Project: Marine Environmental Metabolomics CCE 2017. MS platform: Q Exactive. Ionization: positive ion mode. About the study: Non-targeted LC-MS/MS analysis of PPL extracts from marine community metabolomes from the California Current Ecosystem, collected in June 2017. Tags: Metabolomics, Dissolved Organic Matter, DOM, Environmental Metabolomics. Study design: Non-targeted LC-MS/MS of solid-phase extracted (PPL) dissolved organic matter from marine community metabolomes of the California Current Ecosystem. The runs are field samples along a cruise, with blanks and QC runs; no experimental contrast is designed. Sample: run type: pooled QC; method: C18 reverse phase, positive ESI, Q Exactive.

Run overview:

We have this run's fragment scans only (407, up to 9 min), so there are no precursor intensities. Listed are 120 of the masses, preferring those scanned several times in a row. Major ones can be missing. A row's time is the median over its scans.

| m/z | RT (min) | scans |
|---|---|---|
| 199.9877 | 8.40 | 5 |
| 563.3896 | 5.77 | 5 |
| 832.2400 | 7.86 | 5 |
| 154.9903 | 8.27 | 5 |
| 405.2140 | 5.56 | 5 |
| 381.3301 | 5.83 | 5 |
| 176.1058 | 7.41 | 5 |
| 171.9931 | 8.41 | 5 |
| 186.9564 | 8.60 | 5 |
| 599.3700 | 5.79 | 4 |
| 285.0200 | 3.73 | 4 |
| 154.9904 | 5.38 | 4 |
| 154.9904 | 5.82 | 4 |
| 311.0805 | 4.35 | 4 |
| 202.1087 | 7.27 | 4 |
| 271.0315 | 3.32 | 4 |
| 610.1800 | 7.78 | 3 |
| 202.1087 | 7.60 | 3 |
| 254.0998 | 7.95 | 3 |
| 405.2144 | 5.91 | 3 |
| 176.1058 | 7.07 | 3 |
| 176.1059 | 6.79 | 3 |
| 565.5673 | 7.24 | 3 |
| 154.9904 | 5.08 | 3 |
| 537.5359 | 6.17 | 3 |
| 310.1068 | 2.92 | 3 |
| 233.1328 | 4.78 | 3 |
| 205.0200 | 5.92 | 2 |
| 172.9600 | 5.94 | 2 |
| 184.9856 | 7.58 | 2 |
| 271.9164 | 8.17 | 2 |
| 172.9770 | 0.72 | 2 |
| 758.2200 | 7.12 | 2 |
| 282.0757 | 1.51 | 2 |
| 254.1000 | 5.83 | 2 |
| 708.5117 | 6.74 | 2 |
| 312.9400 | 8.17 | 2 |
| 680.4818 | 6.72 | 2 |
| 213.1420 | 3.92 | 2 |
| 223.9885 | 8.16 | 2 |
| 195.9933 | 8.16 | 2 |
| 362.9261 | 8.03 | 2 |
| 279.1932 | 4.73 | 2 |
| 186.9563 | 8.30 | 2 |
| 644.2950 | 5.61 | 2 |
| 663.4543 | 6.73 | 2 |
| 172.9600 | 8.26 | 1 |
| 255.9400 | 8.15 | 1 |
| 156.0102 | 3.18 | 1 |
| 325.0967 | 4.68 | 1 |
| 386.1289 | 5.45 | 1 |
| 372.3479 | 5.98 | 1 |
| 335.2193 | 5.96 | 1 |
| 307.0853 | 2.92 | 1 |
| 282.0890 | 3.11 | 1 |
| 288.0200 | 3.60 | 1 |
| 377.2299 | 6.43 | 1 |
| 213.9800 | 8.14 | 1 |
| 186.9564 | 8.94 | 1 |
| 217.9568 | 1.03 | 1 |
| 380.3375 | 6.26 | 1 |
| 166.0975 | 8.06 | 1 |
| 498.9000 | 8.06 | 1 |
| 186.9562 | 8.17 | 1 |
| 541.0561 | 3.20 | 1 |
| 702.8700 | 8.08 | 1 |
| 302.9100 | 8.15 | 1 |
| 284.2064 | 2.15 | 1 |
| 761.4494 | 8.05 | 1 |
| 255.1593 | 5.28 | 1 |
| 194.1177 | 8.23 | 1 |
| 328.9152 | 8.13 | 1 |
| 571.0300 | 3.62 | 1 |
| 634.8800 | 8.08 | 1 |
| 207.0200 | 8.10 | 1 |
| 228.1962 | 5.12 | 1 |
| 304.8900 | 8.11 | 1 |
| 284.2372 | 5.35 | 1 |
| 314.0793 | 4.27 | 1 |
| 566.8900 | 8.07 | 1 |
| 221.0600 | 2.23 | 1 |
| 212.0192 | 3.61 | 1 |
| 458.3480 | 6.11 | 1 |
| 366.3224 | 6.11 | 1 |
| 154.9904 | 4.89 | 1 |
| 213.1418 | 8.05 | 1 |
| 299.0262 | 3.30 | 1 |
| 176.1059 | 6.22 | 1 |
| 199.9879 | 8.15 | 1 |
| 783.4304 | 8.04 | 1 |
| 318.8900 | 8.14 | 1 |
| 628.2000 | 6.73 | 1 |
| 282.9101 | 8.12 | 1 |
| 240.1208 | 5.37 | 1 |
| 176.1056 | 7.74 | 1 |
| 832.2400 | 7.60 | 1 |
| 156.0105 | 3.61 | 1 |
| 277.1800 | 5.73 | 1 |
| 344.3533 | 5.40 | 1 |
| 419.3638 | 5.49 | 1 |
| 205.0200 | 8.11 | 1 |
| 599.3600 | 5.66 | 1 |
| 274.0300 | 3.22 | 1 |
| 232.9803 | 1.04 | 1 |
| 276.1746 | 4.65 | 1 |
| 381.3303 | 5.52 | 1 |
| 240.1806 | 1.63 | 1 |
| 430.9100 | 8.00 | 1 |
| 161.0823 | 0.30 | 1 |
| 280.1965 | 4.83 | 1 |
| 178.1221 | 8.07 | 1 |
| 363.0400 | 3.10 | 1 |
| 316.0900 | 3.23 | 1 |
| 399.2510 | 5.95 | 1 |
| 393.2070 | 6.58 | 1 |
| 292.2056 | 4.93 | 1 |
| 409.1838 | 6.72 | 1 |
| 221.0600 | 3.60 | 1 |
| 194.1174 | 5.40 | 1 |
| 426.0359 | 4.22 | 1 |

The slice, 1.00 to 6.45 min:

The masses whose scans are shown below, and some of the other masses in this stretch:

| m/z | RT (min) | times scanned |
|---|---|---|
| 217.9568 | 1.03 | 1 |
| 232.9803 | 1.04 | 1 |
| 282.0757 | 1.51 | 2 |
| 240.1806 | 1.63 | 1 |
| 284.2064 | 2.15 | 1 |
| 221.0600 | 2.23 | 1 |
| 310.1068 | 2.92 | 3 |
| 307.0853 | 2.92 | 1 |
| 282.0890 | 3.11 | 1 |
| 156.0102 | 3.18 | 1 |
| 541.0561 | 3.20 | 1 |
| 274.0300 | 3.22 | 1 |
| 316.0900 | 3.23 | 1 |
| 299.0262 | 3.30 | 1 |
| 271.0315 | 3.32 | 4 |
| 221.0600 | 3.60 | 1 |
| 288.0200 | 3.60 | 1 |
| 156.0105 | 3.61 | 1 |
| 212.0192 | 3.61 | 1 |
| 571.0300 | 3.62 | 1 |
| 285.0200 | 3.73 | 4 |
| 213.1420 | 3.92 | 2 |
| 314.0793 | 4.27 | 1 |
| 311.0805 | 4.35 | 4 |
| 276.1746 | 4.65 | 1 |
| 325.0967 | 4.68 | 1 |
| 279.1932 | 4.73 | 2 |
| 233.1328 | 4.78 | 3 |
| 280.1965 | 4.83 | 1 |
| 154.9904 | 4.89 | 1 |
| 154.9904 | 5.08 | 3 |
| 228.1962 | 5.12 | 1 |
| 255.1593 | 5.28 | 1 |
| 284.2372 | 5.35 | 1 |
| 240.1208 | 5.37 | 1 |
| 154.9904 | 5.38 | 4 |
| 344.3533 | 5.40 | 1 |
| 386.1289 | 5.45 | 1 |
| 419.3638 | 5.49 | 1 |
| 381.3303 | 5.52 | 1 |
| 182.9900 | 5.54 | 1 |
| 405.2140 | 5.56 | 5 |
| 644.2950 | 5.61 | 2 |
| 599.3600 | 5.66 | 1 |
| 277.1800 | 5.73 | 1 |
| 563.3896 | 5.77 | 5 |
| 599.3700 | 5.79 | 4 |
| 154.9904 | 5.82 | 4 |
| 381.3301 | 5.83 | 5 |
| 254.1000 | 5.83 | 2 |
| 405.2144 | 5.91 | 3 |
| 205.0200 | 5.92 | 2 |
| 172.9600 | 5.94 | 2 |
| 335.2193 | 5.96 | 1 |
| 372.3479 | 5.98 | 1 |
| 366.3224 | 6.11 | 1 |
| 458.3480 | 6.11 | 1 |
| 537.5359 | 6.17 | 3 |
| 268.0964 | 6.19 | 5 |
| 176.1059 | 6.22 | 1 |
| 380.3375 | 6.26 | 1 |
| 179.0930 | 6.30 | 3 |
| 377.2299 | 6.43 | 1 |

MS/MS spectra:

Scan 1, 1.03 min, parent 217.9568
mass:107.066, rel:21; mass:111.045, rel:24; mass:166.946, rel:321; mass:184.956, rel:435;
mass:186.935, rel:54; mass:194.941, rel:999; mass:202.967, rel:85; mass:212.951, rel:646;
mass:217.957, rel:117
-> Likely inorganic or metal-containing ion.

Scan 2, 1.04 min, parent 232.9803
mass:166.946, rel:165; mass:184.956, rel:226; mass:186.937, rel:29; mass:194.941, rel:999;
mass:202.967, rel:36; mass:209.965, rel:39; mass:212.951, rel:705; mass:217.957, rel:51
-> Likely inorganic or metal-containing ion.

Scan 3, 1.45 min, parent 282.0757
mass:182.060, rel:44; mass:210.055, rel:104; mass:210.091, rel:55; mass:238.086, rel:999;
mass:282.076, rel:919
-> C16H12NO4+; most likely C16H11NO4 as [M+H]+. No structure assigned.
Fragment ions: 282.076 C16H12NO4+ precursor; 238.086 C15H12NO2+ (CO2 lost); 210.091 C14H12NO+ (C2O3 lost); 210.055 C13H8NO2+ (C3H4O2 lost); 182.060 C12H8NO+

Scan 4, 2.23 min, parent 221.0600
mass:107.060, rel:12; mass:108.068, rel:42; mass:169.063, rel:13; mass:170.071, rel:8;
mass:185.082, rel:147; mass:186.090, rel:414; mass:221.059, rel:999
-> Ranked ion formulas (unconfirmed): C10H10ClN4+, score 0.20.

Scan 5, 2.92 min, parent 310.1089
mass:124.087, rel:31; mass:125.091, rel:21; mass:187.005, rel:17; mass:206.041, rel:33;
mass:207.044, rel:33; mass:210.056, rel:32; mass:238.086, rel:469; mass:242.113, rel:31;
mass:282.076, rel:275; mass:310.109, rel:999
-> Ion formula probably C18H16NO4+. A better scan would help confirm this.
Fragment ions: 310.109 C18H16NO4+ precursor; 282.076 C16H12NO4+ (C2H4 lost); 238.086 C15H12NO2+ (C3H4O2 lost); 210.056 C13H8NO2+

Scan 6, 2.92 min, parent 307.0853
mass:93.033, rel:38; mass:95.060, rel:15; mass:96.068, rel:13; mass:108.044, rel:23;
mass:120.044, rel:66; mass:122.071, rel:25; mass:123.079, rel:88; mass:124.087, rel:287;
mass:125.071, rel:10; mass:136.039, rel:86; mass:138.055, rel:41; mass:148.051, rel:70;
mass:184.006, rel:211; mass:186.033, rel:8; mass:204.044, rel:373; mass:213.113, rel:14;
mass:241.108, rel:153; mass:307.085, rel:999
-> Likely Cc1cc(C)nc(NS(=O)(=O)c2ccc(NC=O)cc2)n1 (C13H14N4O3S, [M+H]+).
Fragment ions: 307.085 C13H15N4O3S+ precursor; 241.108 C13H13N4O+ (H2O2S lost); 204.044 C6H10N3O3S+; 184.006 C7H6NO3S+ from *S(=O)(=O)c1ccc(NC=O)cc1; 148.051 C7H6N3O+; 138.055 C7H8NO2+; 136.039 C7H6NO2+; 124.087 C6H10N3+ from *Nc1nc(C)cc(C)n1; 123.079 C6H9N3+•; 122.071 C6H8N3+ from *Nc1nc(C)cc(C)n1; 120.044 C7H6NO+ from *c1ccc(NC=O)cc1; 108.044 C6H6NO+; 93.033 C6H5O+
Possible structures for C13H14N4O3S [M+H]+ (probability): 0.73 Cc1cc(C)nc(NS(=O)(=O)c2ccc(NC=O)cc2)n1; 0.27 other

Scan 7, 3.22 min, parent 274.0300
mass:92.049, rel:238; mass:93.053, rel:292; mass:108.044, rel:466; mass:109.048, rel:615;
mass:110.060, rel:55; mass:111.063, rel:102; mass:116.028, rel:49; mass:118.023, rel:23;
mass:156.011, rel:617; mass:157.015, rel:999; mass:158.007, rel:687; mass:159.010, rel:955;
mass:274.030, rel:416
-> Ranked ion formulas (unconfirmed): C10H13NO4PS+, score 0.08.

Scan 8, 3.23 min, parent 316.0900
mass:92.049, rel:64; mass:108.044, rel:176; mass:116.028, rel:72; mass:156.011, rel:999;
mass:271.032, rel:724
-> Neutral losses: C2H7N to 271.032.

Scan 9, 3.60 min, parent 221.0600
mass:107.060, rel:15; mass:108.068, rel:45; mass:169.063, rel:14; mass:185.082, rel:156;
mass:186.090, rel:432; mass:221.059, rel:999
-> Ranked ion formulas (unconfirmed): C10H10ClN4+, score 0.20.

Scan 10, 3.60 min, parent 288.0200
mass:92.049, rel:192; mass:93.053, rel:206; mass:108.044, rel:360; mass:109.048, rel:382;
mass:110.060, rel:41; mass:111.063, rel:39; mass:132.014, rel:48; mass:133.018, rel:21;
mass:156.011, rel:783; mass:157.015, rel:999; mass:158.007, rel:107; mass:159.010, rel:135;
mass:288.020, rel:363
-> Likely Cc1onc(NS(=O)(=O)c2ccc(N)cc2)c1Cl (C10H10ClN3O3S, [M+H]+).
Fragment ions: 288.020 C10H11ClN3O3S+ precursor; 159.010 C6H7O3S+; 156.011 C6H6NO2S+ from *S(=O)(=O)c1ccc(N)cc1; 110.060 C6H8NO+; 108.044 C6H6NO+; 92.049 C6H6N+ from *c1ccc(N)cc1
Possible structures for C10H10ClN3O3S [M+H]+ (probability): 0.73 Cc1onc(NS(=O)(=O)c2ccc(N)cc2)c1Cl; 0.27 other

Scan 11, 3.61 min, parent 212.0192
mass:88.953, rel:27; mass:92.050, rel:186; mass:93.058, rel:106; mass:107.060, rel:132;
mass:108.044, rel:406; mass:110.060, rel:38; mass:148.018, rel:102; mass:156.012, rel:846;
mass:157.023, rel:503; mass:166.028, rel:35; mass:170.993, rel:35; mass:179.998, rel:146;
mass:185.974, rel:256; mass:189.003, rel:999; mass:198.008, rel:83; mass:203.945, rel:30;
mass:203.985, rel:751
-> Probably not a sample metabolite as such: iron adduct ion, FeC8H14NS+.

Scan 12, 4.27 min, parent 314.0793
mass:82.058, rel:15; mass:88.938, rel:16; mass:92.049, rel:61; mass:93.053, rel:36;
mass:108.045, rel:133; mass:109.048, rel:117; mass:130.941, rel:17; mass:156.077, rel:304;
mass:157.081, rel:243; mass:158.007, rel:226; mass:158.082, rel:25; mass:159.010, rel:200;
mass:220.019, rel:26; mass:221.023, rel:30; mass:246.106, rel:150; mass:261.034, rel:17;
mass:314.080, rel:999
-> No confident match or formula.

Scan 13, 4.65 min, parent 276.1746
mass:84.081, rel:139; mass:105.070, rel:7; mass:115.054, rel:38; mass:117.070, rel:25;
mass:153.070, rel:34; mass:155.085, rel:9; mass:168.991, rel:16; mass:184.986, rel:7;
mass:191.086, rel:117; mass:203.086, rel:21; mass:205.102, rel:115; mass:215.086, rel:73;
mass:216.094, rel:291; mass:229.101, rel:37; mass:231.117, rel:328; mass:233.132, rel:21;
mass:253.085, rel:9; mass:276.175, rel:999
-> Likely cyclobenzaprine, CN(C)CCC=C1c2ccccc2C=Cc2ccccc21 (C20H21N, [M+H]+).
Fragment ions: 276.175 C20H22N+ precursor; 233.132 C18H17+ (C2H5N lost); 231.117 C18H15+ (C2H7N lost); 216.094 C17H12+•; 205.102 C16H13+ from *C=C1c2ccccc2C=Cc2ccccc21; 203.086 C16H11+ from *C=C1c2ccccc2C=Cc2ccccc21; 191.086 C15H11+ (C5H11N lost); 153.070 C12H9+; 117.070 C9H9+; 115.054 C9H7+; 84.081 C5H10N+
Possible structures for C20H21N [M+H]+ (probability): 0.75 cyclobenzaprine, CN(C)CCC=C1c2ccccc2C=Cc2ccccc21; 0.25 other

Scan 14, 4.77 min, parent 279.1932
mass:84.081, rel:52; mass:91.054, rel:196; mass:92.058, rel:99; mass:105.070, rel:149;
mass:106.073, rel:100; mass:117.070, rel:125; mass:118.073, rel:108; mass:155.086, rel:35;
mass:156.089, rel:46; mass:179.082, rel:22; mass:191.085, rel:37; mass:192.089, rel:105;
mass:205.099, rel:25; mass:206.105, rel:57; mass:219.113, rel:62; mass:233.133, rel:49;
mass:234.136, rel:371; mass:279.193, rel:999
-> Ion formula probably C20H24N+. What was isolated is the M+1 isotope of that ion.

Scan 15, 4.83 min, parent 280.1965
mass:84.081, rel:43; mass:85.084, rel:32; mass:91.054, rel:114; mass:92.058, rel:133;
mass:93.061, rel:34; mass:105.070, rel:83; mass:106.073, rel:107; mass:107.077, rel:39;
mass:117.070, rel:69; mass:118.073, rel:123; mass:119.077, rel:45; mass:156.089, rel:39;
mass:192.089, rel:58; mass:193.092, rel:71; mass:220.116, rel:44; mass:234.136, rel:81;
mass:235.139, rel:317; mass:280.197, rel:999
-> Neutral losses: C2H7N to 235.139.

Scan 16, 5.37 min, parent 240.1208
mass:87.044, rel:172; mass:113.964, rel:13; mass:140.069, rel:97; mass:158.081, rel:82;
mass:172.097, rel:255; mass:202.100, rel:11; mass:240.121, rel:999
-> Ion formula probably C10H19NNaO4+.
Fragment ions: 240.121 C10H19NNaO4+ precursor; 172.097 C8H14NO3+ (C2H5NaO lost); 158.081 C7H12NO3+ (C3H7NaO lost); 140.069 C5H11NNaO2+; 87.044 C4H7O2+
Possible structures for C10H19NO4 [M+Na]+ (probability): 0.11 2-[(1-carboxy-2-methylpropyl)amino]-3-methylbutanoic acid, CC(C)C(NC(C(=O)O)C(C)C)C(=O)O; 0.89 other

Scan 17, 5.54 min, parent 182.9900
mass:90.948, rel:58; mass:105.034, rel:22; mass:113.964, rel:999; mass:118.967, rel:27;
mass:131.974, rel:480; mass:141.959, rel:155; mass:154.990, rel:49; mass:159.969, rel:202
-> Likely inorganic or metal-containing ion.

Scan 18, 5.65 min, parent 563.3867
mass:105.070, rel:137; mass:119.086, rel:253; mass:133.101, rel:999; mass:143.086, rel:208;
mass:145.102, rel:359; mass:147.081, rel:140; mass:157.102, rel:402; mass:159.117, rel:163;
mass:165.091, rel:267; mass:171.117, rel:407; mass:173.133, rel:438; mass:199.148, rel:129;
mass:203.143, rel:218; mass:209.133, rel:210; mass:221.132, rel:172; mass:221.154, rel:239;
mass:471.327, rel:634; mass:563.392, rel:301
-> C40H51O2+; most likely C40H50O2 as [M+H]+. No structure assigned.
Fragment ions: 563.392 C40H51O2+ precursor; 471.327 C33H43O2+ (C7H8 lost); 221.154 C14H21O2+; 221.132 C17H17+; 209.133 C16H17+; 203.143 C14H19O+; 199.148 C15H19+; 173.133 C13H17+; 171.117 C13H15+; 165.091 C10H13O2+; 159.117 C12H15+; 157.102 C12H13+; 147.081 C10H11O+; 145.102 C11H13+; 143.086 C11H11+; 133.101 C10H13+; 119.086 C9H11+; 105.070 C8H9+

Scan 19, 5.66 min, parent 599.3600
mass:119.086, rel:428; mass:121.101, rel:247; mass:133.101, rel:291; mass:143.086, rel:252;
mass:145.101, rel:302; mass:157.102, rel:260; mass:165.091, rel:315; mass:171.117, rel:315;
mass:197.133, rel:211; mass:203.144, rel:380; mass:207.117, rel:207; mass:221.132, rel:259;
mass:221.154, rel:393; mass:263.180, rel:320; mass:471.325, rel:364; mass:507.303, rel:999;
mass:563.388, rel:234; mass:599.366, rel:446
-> Not annotated.

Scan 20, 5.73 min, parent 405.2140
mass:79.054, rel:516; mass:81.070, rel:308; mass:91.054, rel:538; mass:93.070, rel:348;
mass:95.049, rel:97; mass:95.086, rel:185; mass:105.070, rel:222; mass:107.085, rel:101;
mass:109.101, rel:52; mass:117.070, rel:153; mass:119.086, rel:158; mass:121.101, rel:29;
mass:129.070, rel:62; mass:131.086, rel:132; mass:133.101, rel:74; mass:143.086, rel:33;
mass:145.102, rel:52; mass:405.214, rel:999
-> Ranked ion formulas (unconfirmed): C19H33O9+, score 0.23.

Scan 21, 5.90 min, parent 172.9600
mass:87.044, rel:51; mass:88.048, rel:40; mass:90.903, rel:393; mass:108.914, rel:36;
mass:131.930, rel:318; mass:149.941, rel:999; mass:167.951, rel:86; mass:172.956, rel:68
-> Likely inorganic or metal-containing ion.

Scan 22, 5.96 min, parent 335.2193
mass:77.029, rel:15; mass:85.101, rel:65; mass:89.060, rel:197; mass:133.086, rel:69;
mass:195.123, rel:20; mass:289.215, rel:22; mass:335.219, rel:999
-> Ion formula probably C18H32NaO4+. A better scan would help confirm this.
Fragment ions: 335.219 C18H32NaO4+ precursor; 289.215 C17H30NaO2+ (CH2O2 lost); 85.101 C6H13+

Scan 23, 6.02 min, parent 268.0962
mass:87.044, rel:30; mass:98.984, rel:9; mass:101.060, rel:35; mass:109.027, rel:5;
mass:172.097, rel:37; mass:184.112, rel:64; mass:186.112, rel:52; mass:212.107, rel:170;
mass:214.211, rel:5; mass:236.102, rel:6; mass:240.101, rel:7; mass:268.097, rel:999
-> Ion formula C16H14NO3+; adduct and structure open. A better scan would help confirm this.
Fragment ions: 268.097 C16H14NO3+ precursor; 240.101 C15H14NO2+ (CO lost); 212.107 C14H14NO+ (C2O2 lost); 184.112 C13H14N+ (C3O3 lost); 87.044 C4H7O2+

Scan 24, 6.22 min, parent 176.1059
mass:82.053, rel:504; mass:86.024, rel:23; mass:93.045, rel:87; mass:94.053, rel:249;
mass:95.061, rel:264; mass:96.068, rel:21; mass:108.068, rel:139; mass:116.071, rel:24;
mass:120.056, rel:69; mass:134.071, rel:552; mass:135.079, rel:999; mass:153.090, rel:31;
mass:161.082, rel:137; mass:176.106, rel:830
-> Unknown.

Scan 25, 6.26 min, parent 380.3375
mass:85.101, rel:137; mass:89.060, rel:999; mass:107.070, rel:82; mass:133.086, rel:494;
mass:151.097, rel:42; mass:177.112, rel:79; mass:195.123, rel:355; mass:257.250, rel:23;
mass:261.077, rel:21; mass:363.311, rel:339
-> Likely 3,6,9,12-Tetraoxatetracosan-1-ol, CCCCCCCCCCCCOCCOCCOCCOCCO or a close isomer (C20H42O5, [M+NH4]+).
Fragment ions: 363.311 C20H43O5+ (NH3 lost); 195.123 C8H19O5+; 151.097 C6H15O4+; 107.070 C4H11O3+; 85.101 C6H13+

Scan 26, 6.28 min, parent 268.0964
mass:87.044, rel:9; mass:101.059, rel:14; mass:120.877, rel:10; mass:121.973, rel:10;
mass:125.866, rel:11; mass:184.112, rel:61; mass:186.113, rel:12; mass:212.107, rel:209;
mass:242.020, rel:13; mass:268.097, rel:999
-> Ion formula C16H14NO3+; adduct and structure open. Class: Coumarins and derivatives.
Fragment ions: 268.097 C16H14NO3+ precursor; 212.107 C14H14NO+ (C2O2 lost); 184.112 C13H14N+ (C3O3 lost); 87.044 C4H7O2+

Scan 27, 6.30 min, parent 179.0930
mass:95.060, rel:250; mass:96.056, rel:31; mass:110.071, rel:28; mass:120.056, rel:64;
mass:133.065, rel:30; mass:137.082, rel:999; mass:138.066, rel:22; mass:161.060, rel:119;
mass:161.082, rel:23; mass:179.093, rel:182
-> Ion formula C8H11N4O+; adduct and structure open.
Fragment ions: 179.093 C8H11N4O+ precursor; 137.082 C6H9N4+ (C2H2O lost); 120.056 C6H6N3+ (C2H5NO lost); 95.060 C5H7N2+ (C3H4N2O lost)

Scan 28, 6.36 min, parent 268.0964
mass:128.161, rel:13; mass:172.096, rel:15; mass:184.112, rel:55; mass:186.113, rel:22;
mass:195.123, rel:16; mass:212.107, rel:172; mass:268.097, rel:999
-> Ion formula C16H14NO3+; adduct and structure open.
Fragment ions: 268.097 C16H14NO3+ precursor; 212.107 C14H14NO+ (C2O2 lost); 184.112 C13H14N+ (C3O3 lost)

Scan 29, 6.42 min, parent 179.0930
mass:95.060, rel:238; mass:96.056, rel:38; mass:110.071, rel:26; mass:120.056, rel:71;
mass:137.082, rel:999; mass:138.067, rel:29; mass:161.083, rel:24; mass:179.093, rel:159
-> Ion formula C8H11N4O+; adduct and structure open.
Fragment ions: 179.093 C8H11N4O+ precursor; 137.082 C6H9N4+ (C2H2O lost); 120.056 C6H6N3+ (C2H5NO lost); 95.060 C5H7N2+ (C3H4N2O lost)

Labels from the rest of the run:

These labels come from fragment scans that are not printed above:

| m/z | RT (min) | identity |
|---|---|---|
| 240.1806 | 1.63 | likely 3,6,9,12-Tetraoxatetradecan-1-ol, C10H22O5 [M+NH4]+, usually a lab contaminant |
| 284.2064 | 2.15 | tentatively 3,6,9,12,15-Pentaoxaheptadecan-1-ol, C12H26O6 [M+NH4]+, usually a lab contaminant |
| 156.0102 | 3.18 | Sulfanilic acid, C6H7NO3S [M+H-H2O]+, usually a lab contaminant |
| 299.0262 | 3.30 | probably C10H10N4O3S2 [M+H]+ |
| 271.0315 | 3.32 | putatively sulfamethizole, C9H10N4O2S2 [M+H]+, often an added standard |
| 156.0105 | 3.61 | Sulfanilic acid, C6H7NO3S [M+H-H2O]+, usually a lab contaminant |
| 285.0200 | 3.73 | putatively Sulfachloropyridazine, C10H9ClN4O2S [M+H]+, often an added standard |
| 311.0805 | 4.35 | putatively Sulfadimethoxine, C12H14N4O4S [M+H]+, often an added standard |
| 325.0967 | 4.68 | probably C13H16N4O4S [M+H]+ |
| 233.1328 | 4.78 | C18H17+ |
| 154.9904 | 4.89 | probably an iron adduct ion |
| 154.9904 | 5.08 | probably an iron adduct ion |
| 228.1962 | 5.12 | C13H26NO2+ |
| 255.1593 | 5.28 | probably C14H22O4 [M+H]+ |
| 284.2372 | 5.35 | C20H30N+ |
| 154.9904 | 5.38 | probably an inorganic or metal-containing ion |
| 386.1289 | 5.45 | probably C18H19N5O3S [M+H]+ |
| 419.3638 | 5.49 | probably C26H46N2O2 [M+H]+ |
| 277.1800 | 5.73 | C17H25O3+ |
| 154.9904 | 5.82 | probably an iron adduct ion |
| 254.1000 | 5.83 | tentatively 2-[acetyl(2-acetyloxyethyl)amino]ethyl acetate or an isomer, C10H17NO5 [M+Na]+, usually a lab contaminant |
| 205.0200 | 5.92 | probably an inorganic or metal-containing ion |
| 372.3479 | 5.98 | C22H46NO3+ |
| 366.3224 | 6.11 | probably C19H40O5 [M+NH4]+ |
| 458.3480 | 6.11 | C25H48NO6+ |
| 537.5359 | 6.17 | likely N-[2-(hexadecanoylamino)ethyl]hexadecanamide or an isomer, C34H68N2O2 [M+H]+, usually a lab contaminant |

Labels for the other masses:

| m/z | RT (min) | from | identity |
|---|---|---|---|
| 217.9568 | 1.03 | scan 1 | probably an inorganic or metal-containing ion |
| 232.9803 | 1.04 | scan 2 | probably an inorganic or metal-containing ion |
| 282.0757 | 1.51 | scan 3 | probably C16H11NO4 [M+H]+ |
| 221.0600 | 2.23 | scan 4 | unlabelled |
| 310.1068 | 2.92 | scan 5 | tentatively C18H16NO4+ |
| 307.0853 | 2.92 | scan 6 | likely Cc1cc(C)nc(NS(=O)(=O)c2ccc(NC=O)cc2)n1, C13H14N4O3S [M+H]+ |
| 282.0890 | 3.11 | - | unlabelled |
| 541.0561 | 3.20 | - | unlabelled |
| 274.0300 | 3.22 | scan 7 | unlabelled |
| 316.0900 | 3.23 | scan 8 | unlabelled |
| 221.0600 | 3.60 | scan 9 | unlabelled |
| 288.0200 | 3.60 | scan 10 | likely Cc1onc(NS(=O)(=O)c2ccc(N)cc2)c1Cl, C10H10ClN3O3S [M+H]+, often an added standard |
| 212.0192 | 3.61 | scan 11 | probably an iron adduct ion |
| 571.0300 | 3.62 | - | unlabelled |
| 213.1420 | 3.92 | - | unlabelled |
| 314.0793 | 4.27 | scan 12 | unlabelled |
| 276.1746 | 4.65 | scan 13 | likely cyclobenzaprine, C20H21N [M+H]+ |
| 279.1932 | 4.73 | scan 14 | perhaps an isotope peak of C20H24N+ |
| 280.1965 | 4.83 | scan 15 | unlabelled |
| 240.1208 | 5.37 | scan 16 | tentatively C10H19NNaO4+ |
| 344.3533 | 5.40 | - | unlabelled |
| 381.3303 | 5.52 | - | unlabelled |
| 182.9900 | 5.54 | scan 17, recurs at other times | probably an inorganic or metal-containing ion (perhaps background, or a peak's tail) |
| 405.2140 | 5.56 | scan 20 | unlabelled |
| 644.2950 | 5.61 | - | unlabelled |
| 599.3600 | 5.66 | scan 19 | unlabelled |
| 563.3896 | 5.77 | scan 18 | probably C40H50O2 [M+H]+ |
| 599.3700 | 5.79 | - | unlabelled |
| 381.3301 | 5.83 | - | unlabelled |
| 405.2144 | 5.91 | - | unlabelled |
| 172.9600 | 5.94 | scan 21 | probably an inorganic or metal-containing ion |
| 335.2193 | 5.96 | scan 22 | tentatively C18H32NaO4+ |
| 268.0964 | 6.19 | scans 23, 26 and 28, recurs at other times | probably C16H14NO3+ (perhaps background, or a peak's tail) |
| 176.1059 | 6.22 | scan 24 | unlabelled |
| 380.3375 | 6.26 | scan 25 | likely 3,6,9,12-Tetraoxatetracosan-1-ol or an isomer, C20H42O5 [M+NH4]+, usually a lab contaminant |
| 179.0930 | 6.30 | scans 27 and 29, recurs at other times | C8H11N4O+ (perhaps background, or a peak's tail) |
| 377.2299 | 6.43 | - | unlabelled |